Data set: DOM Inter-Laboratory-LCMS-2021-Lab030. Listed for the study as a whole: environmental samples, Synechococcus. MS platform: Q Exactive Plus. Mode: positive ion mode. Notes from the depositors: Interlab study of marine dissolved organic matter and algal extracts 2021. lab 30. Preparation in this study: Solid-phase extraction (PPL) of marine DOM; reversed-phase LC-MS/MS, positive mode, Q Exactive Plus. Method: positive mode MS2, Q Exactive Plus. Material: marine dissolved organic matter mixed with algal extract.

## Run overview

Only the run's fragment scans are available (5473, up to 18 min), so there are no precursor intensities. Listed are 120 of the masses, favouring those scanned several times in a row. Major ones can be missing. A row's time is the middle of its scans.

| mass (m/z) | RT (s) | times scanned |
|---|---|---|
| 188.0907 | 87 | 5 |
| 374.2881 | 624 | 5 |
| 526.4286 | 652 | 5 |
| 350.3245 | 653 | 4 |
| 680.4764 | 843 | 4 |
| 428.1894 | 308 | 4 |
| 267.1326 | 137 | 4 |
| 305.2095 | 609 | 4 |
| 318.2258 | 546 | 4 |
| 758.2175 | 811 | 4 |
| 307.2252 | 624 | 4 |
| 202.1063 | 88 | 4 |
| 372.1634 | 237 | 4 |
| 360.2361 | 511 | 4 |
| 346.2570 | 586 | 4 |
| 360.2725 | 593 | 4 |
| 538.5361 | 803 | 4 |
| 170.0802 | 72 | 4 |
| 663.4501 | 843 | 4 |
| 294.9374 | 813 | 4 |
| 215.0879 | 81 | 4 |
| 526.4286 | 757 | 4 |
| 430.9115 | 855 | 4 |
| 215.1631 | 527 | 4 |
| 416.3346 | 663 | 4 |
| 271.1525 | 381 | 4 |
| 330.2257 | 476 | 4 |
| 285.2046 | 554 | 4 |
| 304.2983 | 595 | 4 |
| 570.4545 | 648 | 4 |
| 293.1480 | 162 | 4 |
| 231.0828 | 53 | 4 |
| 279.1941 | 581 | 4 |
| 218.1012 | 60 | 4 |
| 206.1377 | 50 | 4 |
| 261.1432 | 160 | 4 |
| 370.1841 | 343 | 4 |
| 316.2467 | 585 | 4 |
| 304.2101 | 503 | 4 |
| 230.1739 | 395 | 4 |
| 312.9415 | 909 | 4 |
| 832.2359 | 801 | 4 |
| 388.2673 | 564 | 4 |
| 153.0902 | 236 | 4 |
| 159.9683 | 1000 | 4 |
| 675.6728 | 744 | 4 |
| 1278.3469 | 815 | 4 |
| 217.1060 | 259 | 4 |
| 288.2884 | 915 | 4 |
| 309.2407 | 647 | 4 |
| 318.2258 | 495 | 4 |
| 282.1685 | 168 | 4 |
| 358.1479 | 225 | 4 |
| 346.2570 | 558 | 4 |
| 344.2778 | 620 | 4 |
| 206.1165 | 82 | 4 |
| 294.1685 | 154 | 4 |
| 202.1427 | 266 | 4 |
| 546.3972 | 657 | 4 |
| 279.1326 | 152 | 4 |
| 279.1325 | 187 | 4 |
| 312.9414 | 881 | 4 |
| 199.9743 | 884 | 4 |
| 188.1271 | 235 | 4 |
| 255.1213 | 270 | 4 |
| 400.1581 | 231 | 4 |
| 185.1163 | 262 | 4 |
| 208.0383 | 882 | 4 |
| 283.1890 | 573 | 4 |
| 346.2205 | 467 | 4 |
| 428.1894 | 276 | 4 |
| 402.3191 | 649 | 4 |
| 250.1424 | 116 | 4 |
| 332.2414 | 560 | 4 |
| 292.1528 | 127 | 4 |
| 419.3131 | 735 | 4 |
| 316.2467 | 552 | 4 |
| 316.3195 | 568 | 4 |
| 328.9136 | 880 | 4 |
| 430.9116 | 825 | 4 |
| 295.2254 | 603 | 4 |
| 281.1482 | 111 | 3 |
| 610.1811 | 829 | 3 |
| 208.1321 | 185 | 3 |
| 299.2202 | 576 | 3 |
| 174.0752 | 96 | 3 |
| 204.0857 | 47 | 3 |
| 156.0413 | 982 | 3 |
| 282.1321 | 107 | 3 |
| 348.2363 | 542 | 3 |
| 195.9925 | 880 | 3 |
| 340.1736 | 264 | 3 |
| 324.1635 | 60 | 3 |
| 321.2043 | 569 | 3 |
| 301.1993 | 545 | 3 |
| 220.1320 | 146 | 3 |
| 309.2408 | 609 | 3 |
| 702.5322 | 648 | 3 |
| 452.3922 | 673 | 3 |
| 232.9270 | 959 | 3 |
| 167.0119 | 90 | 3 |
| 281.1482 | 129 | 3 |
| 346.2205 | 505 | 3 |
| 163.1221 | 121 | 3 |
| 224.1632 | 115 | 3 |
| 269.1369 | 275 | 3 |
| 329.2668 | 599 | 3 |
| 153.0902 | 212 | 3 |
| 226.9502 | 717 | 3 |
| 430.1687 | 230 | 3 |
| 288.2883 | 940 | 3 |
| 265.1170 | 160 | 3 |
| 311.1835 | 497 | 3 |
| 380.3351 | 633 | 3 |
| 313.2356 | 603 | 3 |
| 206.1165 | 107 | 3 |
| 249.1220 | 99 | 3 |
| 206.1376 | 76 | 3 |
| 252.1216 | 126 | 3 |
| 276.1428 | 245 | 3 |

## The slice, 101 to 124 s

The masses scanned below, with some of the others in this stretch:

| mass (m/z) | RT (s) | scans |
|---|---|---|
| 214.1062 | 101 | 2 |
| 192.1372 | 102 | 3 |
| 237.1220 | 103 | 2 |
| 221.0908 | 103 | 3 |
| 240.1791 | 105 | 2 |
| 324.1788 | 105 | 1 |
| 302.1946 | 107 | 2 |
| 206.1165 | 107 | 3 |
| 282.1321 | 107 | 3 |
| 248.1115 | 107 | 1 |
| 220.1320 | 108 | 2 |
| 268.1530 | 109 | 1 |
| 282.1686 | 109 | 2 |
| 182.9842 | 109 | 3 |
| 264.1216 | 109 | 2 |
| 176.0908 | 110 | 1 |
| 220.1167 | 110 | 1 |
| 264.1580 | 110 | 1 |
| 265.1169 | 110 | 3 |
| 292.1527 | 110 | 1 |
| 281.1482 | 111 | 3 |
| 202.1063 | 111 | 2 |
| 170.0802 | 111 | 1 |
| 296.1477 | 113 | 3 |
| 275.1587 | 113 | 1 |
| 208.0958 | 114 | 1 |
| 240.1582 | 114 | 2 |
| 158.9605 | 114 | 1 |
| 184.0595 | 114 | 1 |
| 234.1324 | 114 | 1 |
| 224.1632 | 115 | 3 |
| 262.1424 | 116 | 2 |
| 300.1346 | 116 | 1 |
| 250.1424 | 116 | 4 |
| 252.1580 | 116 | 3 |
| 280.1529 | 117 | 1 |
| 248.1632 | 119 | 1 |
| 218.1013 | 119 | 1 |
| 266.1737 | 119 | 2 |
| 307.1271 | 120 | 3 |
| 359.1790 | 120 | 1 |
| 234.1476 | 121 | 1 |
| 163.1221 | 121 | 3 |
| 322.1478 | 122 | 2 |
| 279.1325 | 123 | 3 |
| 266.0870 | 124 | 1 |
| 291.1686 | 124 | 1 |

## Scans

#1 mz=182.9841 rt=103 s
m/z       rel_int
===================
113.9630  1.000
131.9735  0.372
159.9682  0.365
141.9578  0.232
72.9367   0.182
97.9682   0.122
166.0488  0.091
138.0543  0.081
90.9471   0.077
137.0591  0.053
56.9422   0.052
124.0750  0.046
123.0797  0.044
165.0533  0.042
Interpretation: Likely inorganic or metal-containing ion.

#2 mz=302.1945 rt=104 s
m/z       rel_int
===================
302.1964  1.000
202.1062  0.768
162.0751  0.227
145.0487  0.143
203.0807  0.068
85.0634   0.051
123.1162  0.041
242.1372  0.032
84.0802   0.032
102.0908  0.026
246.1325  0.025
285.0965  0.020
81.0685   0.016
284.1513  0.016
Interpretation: Tentative formulas, best first: C15H28NO5+ 0.58. The first would be C15H27NO5 as [M+H]+. Assuming C15H28NO5+: peaks explained: 242.1372 C12H20NO4+, 202.1062 C9H16NO4+, 162.0751 C6H12NO4+, 145.0487 C6H9O4+, 123.1162 C9H15+, 85.0634 C5H9O+, 84.0802 C5H10N+. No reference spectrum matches.

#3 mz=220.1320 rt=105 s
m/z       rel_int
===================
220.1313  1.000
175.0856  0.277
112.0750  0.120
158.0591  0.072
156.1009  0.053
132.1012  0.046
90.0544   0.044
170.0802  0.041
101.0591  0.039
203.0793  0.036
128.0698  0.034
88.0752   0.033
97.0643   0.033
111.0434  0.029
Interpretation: C13H18NO2+; most likely C13H17NO2 as [M+H]+. No structure assigned.
Fragment ions:
- 220.1313 = precursor
- 158.0591 = C10H8NO+
- 156.1009 = C8H14NO2+ (loss of C5H4)
- 132.1012 = C6H14NO2+ (loss of C7H4)
- 128.0698 = C6H10NO2+ (loss of C7H8)
- 112.0750 = C6H10NO+
- 111.0434 = C6H7O2+
- 101.0591 = C5H9O2+
- 97.0643 = C6H9O+
- 90.0544 = C3H8NO2+
- 88.0752 = C4H10NO+

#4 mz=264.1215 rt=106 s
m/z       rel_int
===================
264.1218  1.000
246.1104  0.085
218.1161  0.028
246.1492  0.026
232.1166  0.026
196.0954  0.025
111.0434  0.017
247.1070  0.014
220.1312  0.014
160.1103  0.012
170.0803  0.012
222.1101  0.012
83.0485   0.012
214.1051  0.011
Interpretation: Composition C14H18NO4+; not identified further.
Fragment ions:
- 264.1218 = precursor
- 246.1104 = C14H16NO3+ (loss of H2O)
- 220.1312 = C13H18NO2+ (loss of CO2)
- 218.1161 = C13H16NO2+ (loss of CH2O2)
- 196.0954 = C10H14NO3+ (loss of C4H4O)
- 170.0803 = C8H12NO3+ (loss of C6H6O)
- 160.1103 = C11H14N+
- 111.0434 = C6H7O2+
- 83.0485 = C5H7O+

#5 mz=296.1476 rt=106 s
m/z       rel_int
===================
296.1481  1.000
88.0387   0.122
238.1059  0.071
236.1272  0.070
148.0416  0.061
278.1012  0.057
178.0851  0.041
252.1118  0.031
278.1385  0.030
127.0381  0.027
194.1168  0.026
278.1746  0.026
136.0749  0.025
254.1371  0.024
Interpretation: Ion formula probably C15H22NO5+.
Fragment ions:
- 296.1481 = precursor
- 254.1371 = C13H20NO4+ (loss of C2H2O)
- 238.1059 = C12H16NO4+ (loss of C3H6O)
- 236.1272 = C13H18NO3+ (loss of C2H4O2)
- 194.1168 = C11H16NO2+
- 178.0851 = C10H12NO2+
- 136.0749 = C8H10NO+
- 127.0381 = C6H7O3+
- 88.0387 = C3H6NO2+

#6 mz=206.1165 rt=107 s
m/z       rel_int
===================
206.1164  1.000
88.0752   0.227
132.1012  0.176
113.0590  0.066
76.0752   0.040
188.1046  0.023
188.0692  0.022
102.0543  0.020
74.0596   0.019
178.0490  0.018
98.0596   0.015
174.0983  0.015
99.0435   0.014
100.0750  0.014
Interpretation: Composition C12H16NO2+; not identified further.
Fragment ions:
- 206.1164 = precursor
- 113.0590 = C6H9O2+ (loss of C6H7N)
- 102.0543 = C4H8NO2+
- 100.0750 = C5H10NO+
- 99.0435 = C5H7O2+
- 98.0596 = C5H8NO+
- 88.0752 = C4H10NO+
- 76.0752 = C3H10NO+
- 74.0596 = C3H8NO+

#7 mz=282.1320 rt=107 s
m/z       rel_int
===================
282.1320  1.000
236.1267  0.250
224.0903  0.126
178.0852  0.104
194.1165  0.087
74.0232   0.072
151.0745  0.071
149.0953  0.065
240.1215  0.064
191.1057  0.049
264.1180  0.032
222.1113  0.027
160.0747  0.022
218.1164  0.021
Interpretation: C14H20NO5+; most likely C14H19NO5 as [M+H]+. No structure assigned.
Fragment ions:
- 282.1320 = precursor
- 240.1215 = C12H18NO4+ (loss of C2H2O)
- 236.1267 = C13H18NO3+ (loss of CH2O2)
- 224.0903 = C11H14NO4+ (loss of C3H6O)
- 222.1113 = C12H16NO3+ (loss of C2H4O2)
- 218.1164 = C13H16NO2+ (loss of CH2O2 + H2O)
- 194.1165 = C11H16NO2+ (loss of C3H4O3)
- 191.1057 = C12H15O2+ (loss of C2H5NO3)
- 178.0852 = C10H12NO2+
- 160.0747 = C10H10NO+
- 151.0745 = C9H11O2+
- 149.0953 = C10H13O+
- 74.0232 = C2H4NO2+
Ranked candidates for C14H19NO5 [M+H]+:
- CC(=O)C=CC=C(C)C1CNC(C(=O)O)C1CC(=O)O (in silico) 0.22
- not listed 0.78

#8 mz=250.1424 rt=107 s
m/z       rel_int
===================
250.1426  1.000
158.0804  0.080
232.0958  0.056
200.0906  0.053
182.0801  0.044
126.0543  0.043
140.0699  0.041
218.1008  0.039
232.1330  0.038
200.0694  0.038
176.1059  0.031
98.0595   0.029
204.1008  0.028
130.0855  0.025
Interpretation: Composition C14H20NO3+; not identified further.
Fragment ions:
- 250.1426 = precursor
- 204.1008 = C12H14NO2+ (loss of C2H6O)
- 182.0801 = C9H12NO3+ (loss of C5H8)
- 176.1059 = C11H14NO+ (loss of C3H6O2)
- 158.0804 = C7H12NO3+ (loss of C7H8)
- 140.0699 = C7H10NO2+
- 130.0855 = C6H12NO2+
- 126.0543 = C6H8NO2+
- 98.0595 = C5H8NO+

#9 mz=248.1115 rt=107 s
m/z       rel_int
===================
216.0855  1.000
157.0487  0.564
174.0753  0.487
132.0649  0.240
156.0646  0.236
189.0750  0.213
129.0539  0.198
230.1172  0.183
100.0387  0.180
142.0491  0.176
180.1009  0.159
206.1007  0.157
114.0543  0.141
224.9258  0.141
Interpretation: C10H18NO6+; most likely C10H17NO6 as [M+H]+. No structure assigned.
Fragment ions:
- 216.0855 = C9H14NO5+ (loss of CH4O)
- 206.1007 = C8H16NO5+ (loss of C2H2O)
- 189.0750 = C8H13O5+ (loss of C2H5NO)
- 174.0753 = C7H12NO4+ (loss of C3H6O2)
- 157.0487 = C7H9O4+ (loss of C3H9NO2)
- 156.0646 = C7H10NO3+ (loss of C3H8O3)
- 142.0491 = C6H8NO3+
- 132.0649 = C5H10NO3+
- 129.0539 = C6H9O3+
- 114.0543 = C5H8NO2+
- 100.0387 = C4H6NO2+

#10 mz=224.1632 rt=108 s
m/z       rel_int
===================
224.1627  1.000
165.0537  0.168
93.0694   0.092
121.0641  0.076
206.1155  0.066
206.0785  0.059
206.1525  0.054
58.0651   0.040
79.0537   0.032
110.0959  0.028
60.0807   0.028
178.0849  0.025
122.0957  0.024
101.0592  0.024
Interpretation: Ion formula probably C13H22NO2+. The call may need more than this one scan.
Fragment ions:
- 224.1627 = precursor
- 206.1525 = C13H20NO+ (loss of H2O)
- 122.0957 = C8H12N+
- 121.0641 = C8H9O+
- 110.0959 = C7H12N+
- 101.0592 = C5H9O2+
- 93.0694 = C7H9+
- 79.0537 = C6H7+
- 60.0807 = C3H10N+
- 58.0651 = C3H8N+

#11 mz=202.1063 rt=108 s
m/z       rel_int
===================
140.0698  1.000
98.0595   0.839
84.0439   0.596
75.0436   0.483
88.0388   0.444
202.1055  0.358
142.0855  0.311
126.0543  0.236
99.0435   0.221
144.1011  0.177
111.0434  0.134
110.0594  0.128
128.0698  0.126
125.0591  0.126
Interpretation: Composition C9H16NO4+; not identified further.
Fragment ions:
- 202.1055 = precursor
- 144.1011 = C7H14NO2+ (loss of C2H2O2)
- 142.0855 = C7H12NO2+ (loss of C2H4O2)
- 140.0698 = C7H10NO2+ (loss of C2H6O2)
- 128.0698 = C6H10NO2+ (loss of C3H6O2)
- 126.0543 = C6H8NO2+ (loss of C3H8O2)
- 125.0591 = C7H9O2+ (loss of C2H7NO2)
- 111.0434 = C6H7O2+ (loss of C3H9NO2)
- 110.0594 = C6H8NO+ (loss of C3H8O3)
- 99.0435 = C5H7O2+
- 98.0595 = C5H8NO+
- 88.0388 = C3H6NO2+
- 84.0439 = C4H6NO+
- 75.0436 = C3H7O2+

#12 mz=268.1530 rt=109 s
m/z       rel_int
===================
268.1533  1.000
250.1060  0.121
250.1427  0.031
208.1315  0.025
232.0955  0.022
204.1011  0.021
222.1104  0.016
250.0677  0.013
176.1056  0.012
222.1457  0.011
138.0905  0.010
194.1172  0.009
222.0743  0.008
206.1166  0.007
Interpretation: Composition C14H22NO4+; not identified further.

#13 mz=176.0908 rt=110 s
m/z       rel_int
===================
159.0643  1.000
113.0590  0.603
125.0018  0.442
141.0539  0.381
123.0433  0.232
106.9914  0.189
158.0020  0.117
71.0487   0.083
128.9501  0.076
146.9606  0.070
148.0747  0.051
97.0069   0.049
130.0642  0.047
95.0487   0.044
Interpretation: C7H14NO4+; most likely C7H10O4 as [M+NH4]+. No structure assigned.
Fragment ions:
- 159.0643 = C7H11O4+ (loss of NH3)
- 141.0539 = C7H9O3+ (loss of H2O + NH3)
- 123.0433 = C7H7O2+ (loss of 2 H2O + NH3)
- 113.0590 = C6H9O2+ (loss of CH5NO2)
- 95.0487 = C6H7O+
- 71.0487 = C4H7O+

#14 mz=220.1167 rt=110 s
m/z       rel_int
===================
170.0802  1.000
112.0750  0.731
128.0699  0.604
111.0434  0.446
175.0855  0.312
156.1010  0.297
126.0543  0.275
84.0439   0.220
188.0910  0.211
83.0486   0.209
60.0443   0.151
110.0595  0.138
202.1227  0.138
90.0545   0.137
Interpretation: Composition C9H18NO5+; not identified further.
Fragment ions:
- 188.0910 = C8H14NO4+ (loss of CH4O)
- 170.0802 = C8H12NO3+
- 156.1010 = C8H14NO2+ (loss of CH2O2 + H2O)
- 128.0699 = C6H10NO2+ (loss of C3H8O3)
- 126.0543 = C6H8NO2+
- 112.0750 = C6H10NO+
- 111.0434 = C6H7O2+
- 110.0595 = C6H8NO+
- 90.0545 = C3H8NO2+
- 84.0439 = C4H6NO+
- 83.0486 = C5H7O+
- 60.0443 = C2H6NO+

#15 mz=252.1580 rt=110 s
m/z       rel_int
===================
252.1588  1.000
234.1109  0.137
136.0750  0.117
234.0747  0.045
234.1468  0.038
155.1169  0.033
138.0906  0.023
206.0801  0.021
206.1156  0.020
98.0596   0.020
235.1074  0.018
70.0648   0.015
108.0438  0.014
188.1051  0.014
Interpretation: Composition C14H22NO3+; not identified further. This ion alone may not settle the call.
Fragment ions:
- 252.1588 = precursor
- 234.1468 = C14H20NO2+ (loss of H2O)
- 206.1156 = C12H16NO2+ (loss of C2H6O)
- 188.1051 = C12H14NO+
- 138.0906 = C8H12NO+
- 136.0750 = C8H10NO+
- 108.0438 = C6H6NO+
- 98.0596 = C5H8NO+
- 70.0648 = C4H8N+

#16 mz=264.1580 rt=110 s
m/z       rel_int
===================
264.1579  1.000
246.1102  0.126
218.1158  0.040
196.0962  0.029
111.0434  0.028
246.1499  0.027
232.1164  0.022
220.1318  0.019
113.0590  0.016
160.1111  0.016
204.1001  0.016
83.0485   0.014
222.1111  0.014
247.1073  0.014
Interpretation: Ion formula probably C15H22NO3+.

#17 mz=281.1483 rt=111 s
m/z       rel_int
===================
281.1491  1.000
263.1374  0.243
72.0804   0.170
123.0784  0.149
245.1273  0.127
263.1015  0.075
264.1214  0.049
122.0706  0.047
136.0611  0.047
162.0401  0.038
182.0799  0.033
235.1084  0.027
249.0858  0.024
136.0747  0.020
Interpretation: Composition C14H21N2O4+; not identified further. Class: Carboxylic acids and derivatives.
Fragment ions:
- 281.1491 = precursor
- 264.1214 = C14H18NO4+ (loss of NH3)
- 263.1374 = C14H19N2O3+ (loss of H2O)
- 245.1273 = C14H17N2O2+ (loss of 2 H2O)
- 182.0799 = C9H12NO3+ (loss of C5H9NO)
- 136.0747 = C8H10NO+
- 72.0804 = C4H10N+

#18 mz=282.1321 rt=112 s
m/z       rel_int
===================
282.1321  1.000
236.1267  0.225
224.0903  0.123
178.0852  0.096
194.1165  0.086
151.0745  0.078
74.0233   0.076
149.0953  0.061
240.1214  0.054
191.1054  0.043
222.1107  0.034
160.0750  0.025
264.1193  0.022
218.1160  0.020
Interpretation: C14H20NO5+; most likely C14H19NO5 as [M+H]+. No structure assigned.
Fragment ions:
- 282.1321 = precursor
- 240.1214 = C12H18NO4+ (loss of C2H2O)
- 236.1267 = C13H18NO3+ (loss of CH2O2)
- 224.0903 = C11H14NO4+ (loss of C3H6O)
- 222.1107 = C12H16NO3+ (loss of C2H4O2)
- 218.1160 = C13H16NO2+ (loss of CH2O2 + H2O)
- 194.1165 = C11H16NO2+ (loss of C3H4O3)
- 191.1054 = C12H15O2+ (loss of C2H5NO3)
- 178.0852 = C10H12NO2+
- 160.0750 = C10H10NO+
- 151.0745 = C9H11O2+
- 149.0953 = C10H13O+
- 74.0233 = C2H4NO2+
Ranked candidates for C14H19NO5 [M+H]+:
- CC(=O)C=CC=C(C)C1CNC(C(=O)O)C1CC(=O)O (in silico) 0.22
- not listed 0.78

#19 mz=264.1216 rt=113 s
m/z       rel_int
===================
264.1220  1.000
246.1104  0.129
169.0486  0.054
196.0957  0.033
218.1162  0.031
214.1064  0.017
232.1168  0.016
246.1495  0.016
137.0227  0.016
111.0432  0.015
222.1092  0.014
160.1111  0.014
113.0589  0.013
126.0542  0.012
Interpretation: Composition C14H18NO4+; not identified further.
Fragment ions:
- 264.1220 = precursor
- 246.1104 = C14H16NO3+ (loss of H2O)
- 218.1162 = C13H16NO2+ (loss of CH2O2)
- 214.1064 = C10H16NO4+ (loss of C4H2)
- 196.0957 = C10H14NO3+ (loss of C4H4O)
- 169.0486 = C8H9O4+ (loss of C6H9N)
- 160.1111 = C11H14N+
- 137.0227 = C7H5O3+
- 126.0542 = C6H8NO2+
- 113.0589 = C6H9O2+
- 111.0432 = C6H7O2+

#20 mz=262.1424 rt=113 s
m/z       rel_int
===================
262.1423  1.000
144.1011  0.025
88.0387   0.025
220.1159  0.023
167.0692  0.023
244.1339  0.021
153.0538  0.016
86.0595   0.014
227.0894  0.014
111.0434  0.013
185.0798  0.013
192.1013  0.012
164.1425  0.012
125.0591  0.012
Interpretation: Composition C15H20NO3+; not identified further.
Fragment ions:
- 262.1423 = precursor
- 192.1013 = C11H14NO2+ (loss of C4H6O)
- 167.0692 = C9H11O3+ (loss of C6H9N)
- 164.1425 = C11H18N+ (loss of C4H2O3)
- 153.0538 = C8H9O3+
- 144.1011 = C7H14NO2+
- 125.0591 = C7H9O2+
- 111.0434 = C6H7O2+
- 88.0387 = C3H6NO2+
- 86.0595 = C4H8NO+

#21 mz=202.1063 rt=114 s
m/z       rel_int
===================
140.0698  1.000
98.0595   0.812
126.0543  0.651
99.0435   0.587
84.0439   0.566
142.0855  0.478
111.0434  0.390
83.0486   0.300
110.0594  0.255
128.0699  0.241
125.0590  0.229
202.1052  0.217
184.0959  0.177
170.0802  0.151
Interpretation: Composition C9H16NO4+; not identified further. May be an in-source fragment.
Fragment ions:
- 202.1052 = precursor
- 184.0959 = C9H14NO3+ (loss of H2O)
- 170.0802 = C8H12NO3+ (loss of CH4O)
- 142.0855 = C7H12NO2+ (loss of C2H4O2)
- 140.0698 = C7H10NO2+ (loss of C2H6O2)
- 128.0699 = C6H10NO2+ (loss of C3H6O2)
- 126.0543 = C6H8NO2+ (loss of C3H8O2)
- 125.0590 = C7H9O2+ (loss of C2H7NO2)
- 111.0434 = C6H7O2+ (loss of C3H9NO2)
- 110.0594 = C6H8NO+ (loss of C3H8O3)
- 99.0435 = C5H7O2+
- 98.0595 = C5H8NO+
- 84.0439 = C4H6NO+
- 83.0486 = C5H7O+

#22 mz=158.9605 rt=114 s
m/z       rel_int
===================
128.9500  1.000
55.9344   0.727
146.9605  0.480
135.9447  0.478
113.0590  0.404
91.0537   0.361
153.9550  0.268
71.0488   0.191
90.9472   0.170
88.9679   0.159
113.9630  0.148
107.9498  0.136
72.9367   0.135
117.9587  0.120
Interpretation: Likely inorganic or metal-containing ion.

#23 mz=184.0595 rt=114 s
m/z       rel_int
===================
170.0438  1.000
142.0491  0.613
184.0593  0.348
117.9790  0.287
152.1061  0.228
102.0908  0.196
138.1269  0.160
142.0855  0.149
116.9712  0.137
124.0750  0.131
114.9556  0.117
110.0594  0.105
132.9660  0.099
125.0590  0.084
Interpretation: Ion formula probably C8H10NO4+. The call may need more than this one scan.
Fragment ions:
- 184.0593 = precursor
- 170.0438 = C7H8NO4+ (loss of CH2)
- 142.0491 = C6H8NO3+ (loss of C2H2O)
- 125.0590 = C7H9O2+ (loss of CHNO2)
- 110.0594 = C6H8NO+ (loss of C2H2O3)
Ranked candidates for C8H9NO4 [M+H]+:
- methyl 5-(dihydroxymethyl)pyridine-2-carboxylate, COC(=O)c1ccc(C(O)O)cn1 0.12
- not listed 0.88

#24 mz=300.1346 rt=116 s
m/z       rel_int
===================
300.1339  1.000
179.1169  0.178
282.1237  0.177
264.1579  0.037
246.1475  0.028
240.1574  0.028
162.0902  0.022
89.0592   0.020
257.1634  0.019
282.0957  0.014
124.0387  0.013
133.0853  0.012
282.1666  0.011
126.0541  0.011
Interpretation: Ion formula probably C15H23ClNO3+. This scan alone may not settle the call.
Fragment ions:
- 300.1339 = precursor
- 282.1237 = C15H21ClNO2+ (loss of H2O)
- 264.1579 = C15H22NO3+ (loss of HCl)
- 246.1475 = C15H20NO2+
- 240.1574 = C13H22NO3+ (loss of C2HCl)
- 162.0902 = C10H12NO+
- 126.0541 = C6H8NO2+
- 124.0387 = C6H6NO2+

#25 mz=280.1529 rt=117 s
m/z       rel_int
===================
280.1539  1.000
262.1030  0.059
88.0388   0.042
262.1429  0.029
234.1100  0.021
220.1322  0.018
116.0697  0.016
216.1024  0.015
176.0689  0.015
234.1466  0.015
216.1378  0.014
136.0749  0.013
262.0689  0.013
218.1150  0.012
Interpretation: Ion formula probably C15H22NO4+.
Fragment ions:
- 280.1539 = precursor
- 262.1429 = C15H20NO3+ (loss of H2O)
- 234.1466 = C14H20NO2+ (loss of CH2O2)
- 220.1322 = C13H18NO2+ (loss of C2H4O2)
- 216.1378 = C14H18NO+ (loss of CH2O2 + H2O)
- 176.0689 = C10H10NO2+
- 136.0749 = C8H10NO+
- 116.0697 = C5H10NO2+
- 88.0388 = C3H6NO2+

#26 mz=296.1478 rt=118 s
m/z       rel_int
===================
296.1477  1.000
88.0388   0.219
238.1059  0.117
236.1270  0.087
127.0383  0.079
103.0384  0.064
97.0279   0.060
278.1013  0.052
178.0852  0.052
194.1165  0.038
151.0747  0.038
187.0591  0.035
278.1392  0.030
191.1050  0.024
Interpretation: Composition C15H22NO5+; not identified further.
Fragment ions:
- 296.1477 = precursor
- 238.1059 = C12H16NO4+ (loss of C3H6O)
- 236.1270 = C13H18NO3+ (loss of C2H4O2)
- 194.1165 = C11H16NO2+
- 191.1050 = C12H15O2+
- 187.0591 = C8H11O5+
- 178.0852 = C10H12NO2+
- 151.0747 = C9H11O2+
- 127.0383 = C6H7O3+
- 103.0384 = C4H7O3+
- 97.0279 = C5H5O2+
- 88.0388 = C3H6NO2+

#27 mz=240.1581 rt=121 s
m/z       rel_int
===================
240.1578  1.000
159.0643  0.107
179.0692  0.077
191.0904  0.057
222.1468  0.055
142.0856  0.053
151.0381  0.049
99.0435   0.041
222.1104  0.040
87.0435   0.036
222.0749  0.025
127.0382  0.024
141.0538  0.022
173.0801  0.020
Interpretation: Ion formula probably C13H22NO3+. This scan alone may not settle the call.

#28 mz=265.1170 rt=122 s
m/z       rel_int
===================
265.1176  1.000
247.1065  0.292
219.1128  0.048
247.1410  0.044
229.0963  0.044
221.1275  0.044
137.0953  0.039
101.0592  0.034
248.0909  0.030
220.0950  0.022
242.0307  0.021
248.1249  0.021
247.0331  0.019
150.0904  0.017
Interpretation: Composition C13H17N2O4+; not identified further.
Fragment ions:
- 265.1176 = precursor
- 248.0909 = C13H14NO4+ (loss of NH3)
- 247.1065 = C13H15N2O3+ (loss of H2O)
- 229.0963 = C13H13N2O2+ (loss of 2 H2O)
- 221.1275 = C12H17N2O2+ (loss of CO2)
- 220.0950 = C12H14NO3+ (loss of CH3NO)
- 150.0904 = C9H12NO+
- 137.0953 = C9H13O+
- 101.0592 = C5H9O2+

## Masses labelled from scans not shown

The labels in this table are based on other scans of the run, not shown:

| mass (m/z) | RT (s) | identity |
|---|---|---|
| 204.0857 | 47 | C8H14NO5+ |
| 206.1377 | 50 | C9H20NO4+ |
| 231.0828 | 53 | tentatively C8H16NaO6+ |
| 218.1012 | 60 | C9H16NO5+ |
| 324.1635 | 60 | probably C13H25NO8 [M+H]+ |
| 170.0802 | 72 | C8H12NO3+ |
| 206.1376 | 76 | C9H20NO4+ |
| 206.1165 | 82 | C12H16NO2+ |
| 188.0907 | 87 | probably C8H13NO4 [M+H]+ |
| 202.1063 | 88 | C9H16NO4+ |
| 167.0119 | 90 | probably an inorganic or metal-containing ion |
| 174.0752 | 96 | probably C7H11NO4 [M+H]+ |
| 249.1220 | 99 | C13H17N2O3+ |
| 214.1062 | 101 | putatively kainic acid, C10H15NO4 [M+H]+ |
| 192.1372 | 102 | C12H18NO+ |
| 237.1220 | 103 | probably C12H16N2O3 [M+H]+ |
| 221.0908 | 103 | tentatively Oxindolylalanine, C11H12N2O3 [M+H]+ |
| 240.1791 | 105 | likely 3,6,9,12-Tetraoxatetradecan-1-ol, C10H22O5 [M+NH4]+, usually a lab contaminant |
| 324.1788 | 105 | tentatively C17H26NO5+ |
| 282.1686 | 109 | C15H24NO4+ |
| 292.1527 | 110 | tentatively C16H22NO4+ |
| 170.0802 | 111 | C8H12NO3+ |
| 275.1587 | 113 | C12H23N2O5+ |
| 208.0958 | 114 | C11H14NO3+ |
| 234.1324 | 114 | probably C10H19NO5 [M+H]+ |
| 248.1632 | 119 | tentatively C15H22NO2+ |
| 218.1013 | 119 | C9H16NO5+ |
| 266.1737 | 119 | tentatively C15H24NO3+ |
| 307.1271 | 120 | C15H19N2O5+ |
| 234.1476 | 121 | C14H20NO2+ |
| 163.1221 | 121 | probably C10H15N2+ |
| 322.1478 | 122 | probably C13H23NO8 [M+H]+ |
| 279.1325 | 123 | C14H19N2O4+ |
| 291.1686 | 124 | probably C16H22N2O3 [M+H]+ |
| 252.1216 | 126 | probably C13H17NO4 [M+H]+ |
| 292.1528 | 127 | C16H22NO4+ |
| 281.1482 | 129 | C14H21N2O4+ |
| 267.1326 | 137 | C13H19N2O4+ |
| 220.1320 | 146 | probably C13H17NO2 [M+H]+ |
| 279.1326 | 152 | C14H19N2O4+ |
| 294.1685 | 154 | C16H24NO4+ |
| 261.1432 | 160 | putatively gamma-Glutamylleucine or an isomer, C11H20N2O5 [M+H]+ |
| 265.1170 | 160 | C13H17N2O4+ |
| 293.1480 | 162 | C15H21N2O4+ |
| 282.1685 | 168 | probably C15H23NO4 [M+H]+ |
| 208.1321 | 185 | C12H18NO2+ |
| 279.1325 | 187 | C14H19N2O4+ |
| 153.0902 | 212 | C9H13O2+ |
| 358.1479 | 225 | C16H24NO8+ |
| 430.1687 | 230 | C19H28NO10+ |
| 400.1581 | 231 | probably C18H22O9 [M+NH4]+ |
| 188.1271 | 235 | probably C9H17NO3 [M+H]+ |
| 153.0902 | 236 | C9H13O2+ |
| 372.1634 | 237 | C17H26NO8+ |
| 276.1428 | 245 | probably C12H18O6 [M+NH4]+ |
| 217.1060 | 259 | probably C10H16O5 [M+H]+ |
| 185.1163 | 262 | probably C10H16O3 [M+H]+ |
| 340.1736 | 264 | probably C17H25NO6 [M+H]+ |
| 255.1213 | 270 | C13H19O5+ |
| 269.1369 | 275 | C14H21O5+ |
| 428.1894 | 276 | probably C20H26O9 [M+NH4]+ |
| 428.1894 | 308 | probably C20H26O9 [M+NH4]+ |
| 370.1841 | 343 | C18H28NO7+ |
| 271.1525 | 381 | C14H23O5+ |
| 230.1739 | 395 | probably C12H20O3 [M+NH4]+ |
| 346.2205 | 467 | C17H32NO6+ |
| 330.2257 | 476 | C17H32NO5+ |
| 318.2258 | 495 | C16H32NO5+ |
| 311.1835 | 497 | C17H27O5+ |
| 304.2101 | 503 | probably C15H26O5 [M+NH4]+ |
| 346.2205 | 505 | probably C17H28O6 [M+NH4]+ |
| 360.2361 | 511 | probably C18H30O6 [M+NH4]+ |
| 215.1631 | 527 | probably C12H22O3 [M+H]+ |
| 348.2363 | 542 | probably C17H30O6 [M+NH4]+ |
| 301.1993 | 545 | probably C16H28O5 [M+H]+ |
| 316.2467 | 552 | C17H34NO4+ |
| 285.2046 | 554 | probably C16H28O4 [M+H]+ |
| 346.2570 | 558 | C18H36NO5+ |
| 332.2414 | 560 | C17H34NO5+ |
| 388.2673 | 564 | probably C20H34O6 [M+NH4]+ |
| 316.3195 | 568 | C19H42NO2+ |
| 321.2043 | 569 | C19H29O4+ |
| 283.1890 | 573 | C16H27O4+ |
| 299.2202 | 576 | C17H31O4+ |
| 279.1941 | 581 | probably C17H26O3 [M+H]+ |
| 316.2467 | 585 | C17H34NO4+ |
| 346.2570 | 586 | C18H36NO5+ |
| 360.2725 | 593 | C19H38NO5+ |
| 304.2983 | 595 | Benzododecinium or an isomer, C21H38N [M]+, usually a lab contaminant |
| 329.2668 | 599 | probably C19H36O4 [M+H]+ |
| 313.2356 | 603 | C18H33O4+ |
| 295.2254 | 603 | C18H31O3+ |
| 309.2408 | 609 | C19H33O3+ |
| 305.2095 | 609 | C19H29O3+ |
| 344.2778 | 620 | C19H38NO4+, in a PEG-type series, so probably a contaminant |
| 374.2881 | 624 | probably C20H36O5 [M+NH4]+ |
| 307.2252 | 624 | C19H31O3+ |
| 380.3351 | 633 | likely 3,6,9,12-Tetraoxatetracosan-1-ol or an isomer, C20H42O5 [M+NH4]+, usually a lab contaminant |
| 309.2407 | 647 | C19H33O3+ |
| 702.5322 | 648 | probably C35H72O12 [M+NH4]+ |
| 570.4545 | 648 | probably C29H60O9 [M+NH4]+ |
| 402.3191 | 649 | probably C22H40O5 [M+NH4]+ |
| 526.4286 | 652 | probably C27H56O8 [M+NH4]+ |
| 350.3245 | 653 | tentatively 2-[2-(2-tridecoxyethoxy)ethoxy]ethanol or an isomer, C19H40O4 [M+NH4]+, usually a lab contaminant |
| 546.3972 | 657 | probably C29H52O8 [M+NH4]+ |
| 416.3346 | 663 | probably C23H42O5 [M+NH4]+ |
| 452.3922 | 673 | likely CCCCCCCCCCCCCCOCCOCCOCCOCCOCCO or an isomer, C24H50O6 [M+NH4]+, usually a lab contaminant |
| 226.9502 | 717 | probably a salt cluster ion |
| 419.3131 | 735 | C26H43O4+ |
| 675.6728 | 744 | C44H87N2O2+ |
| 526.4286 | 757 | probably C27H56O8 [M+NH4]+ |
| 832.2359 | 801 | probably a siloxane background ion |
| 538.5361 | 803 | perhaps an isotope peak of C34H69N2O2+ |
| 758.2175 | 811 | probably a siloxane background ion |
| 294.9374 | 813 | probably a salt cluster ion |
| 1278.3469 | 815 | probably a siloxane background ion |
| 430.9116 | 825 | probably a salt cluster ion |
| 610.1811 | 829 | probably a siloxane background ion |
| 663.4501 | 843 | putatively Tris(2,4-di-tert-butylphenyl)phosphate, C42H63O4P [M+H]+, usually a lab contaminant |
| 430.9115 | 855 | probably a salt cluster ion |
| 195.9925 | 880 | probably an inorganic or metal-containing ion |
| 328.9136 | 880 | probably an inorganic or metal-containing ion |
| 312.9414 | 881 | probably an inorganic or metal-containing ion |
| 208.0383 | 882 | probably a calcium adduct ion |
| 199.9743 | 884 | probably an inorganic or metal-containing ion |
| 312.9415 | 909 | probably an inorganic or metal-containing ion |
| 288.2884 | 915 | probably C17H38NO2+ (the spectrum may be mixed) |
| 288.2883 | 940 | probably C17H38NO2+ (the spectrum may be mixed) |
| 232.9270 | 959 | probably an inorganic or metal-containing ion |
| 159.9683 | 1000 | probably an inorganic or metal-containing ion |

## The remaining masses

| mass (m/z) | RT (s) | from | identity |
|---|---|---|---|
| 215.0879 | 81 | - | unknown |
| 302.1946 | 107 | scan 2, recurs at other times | unknown (perhaps background, or a peak's tail) |
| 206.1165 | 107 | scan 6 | C12H16NO2+ |
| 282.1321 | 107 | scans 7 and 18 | probably C14H19NO5 [M+H]+ |
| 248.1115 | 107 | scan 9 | probably C10H17NO6 [M+H]+ |
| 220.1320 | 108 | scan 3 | probably C13H17NO2 [M+H]+ |
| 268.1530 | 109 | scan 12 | probably C14H22NO4+ |
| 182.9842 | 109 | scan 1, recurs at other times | probably an inorganic or metal-containing ion (perhaps background, or a peak's tail) |
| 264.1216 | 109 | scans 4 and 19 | C14H18NO4+ |
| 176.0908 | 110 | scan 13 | probably C7H10O4 [M+NH4]+ |
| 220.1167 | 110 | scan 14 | C9H18NO5+ |
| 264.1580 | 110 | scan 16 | tentatively C15H22NO3+ |
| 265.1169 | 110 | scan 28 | C13H17N2O4+ |
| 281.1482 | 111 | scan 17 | C14H21N2O4+ |
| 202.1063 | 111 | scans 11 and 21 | C9H16NO4+ |
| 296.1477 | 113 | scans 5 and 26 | tentatively C15H22NO5+ |
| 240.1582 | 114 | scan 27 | tentatively C13H22NO3+ |
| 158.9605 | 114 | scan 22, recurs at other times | probably an inorganic or metal-containing ion (perhaps background, or a peak's tail) |
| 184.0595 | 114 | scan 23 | tentatively C8H10NO4+ |
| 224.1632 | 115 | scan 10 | tentatively C13H22NO2+ |
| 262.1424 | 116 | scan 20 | C15H20NO3+ |
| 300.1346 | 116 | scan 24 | tentatively C15H23ClNO3+ |
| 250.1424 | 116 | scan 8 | C14H20NO3+ |
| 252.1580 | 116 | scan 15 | probably C14H22NO3+ |
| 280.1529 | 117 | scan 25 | tentatively C15H22NO4+ |
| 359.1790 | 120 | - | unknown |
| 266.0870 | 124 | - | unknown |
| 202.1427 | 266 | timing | probably [M+NH4]+ of the molecule that gives 185.1163 (C10H16O3) |
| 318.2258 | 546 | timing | probably [M+NH4]+ of the molecule that gives 301.1993 (C16H28O5) |
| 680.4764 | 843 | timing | probably [M+NH4]+ of the molecule that gives 663.4501 (putatively Tris(2,4-di-tert-butylphenyl)phosphate), usually a lab contaminant |
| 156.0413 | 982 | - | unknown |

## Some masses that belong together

- At 262 s, 2 masses probably come from one molecule, C10H16O3: 185.1163 [M+H]+ and 202.1427 [M+NH4]+.
- At 545 s, 2 masses probably come from one molecule, C16H28O5: 301.1993 [M+H]+ and 318.2258 [M+NH4]+.
- At 843 s, 2 masses probably come from one molecule, putatively Tris(2,4-di-tert-butylphenyl)phosphate (C42H63O4P), usually a lab contaminant: 663.4501 [M+H]+ and 680.4764 [M+NH4]+.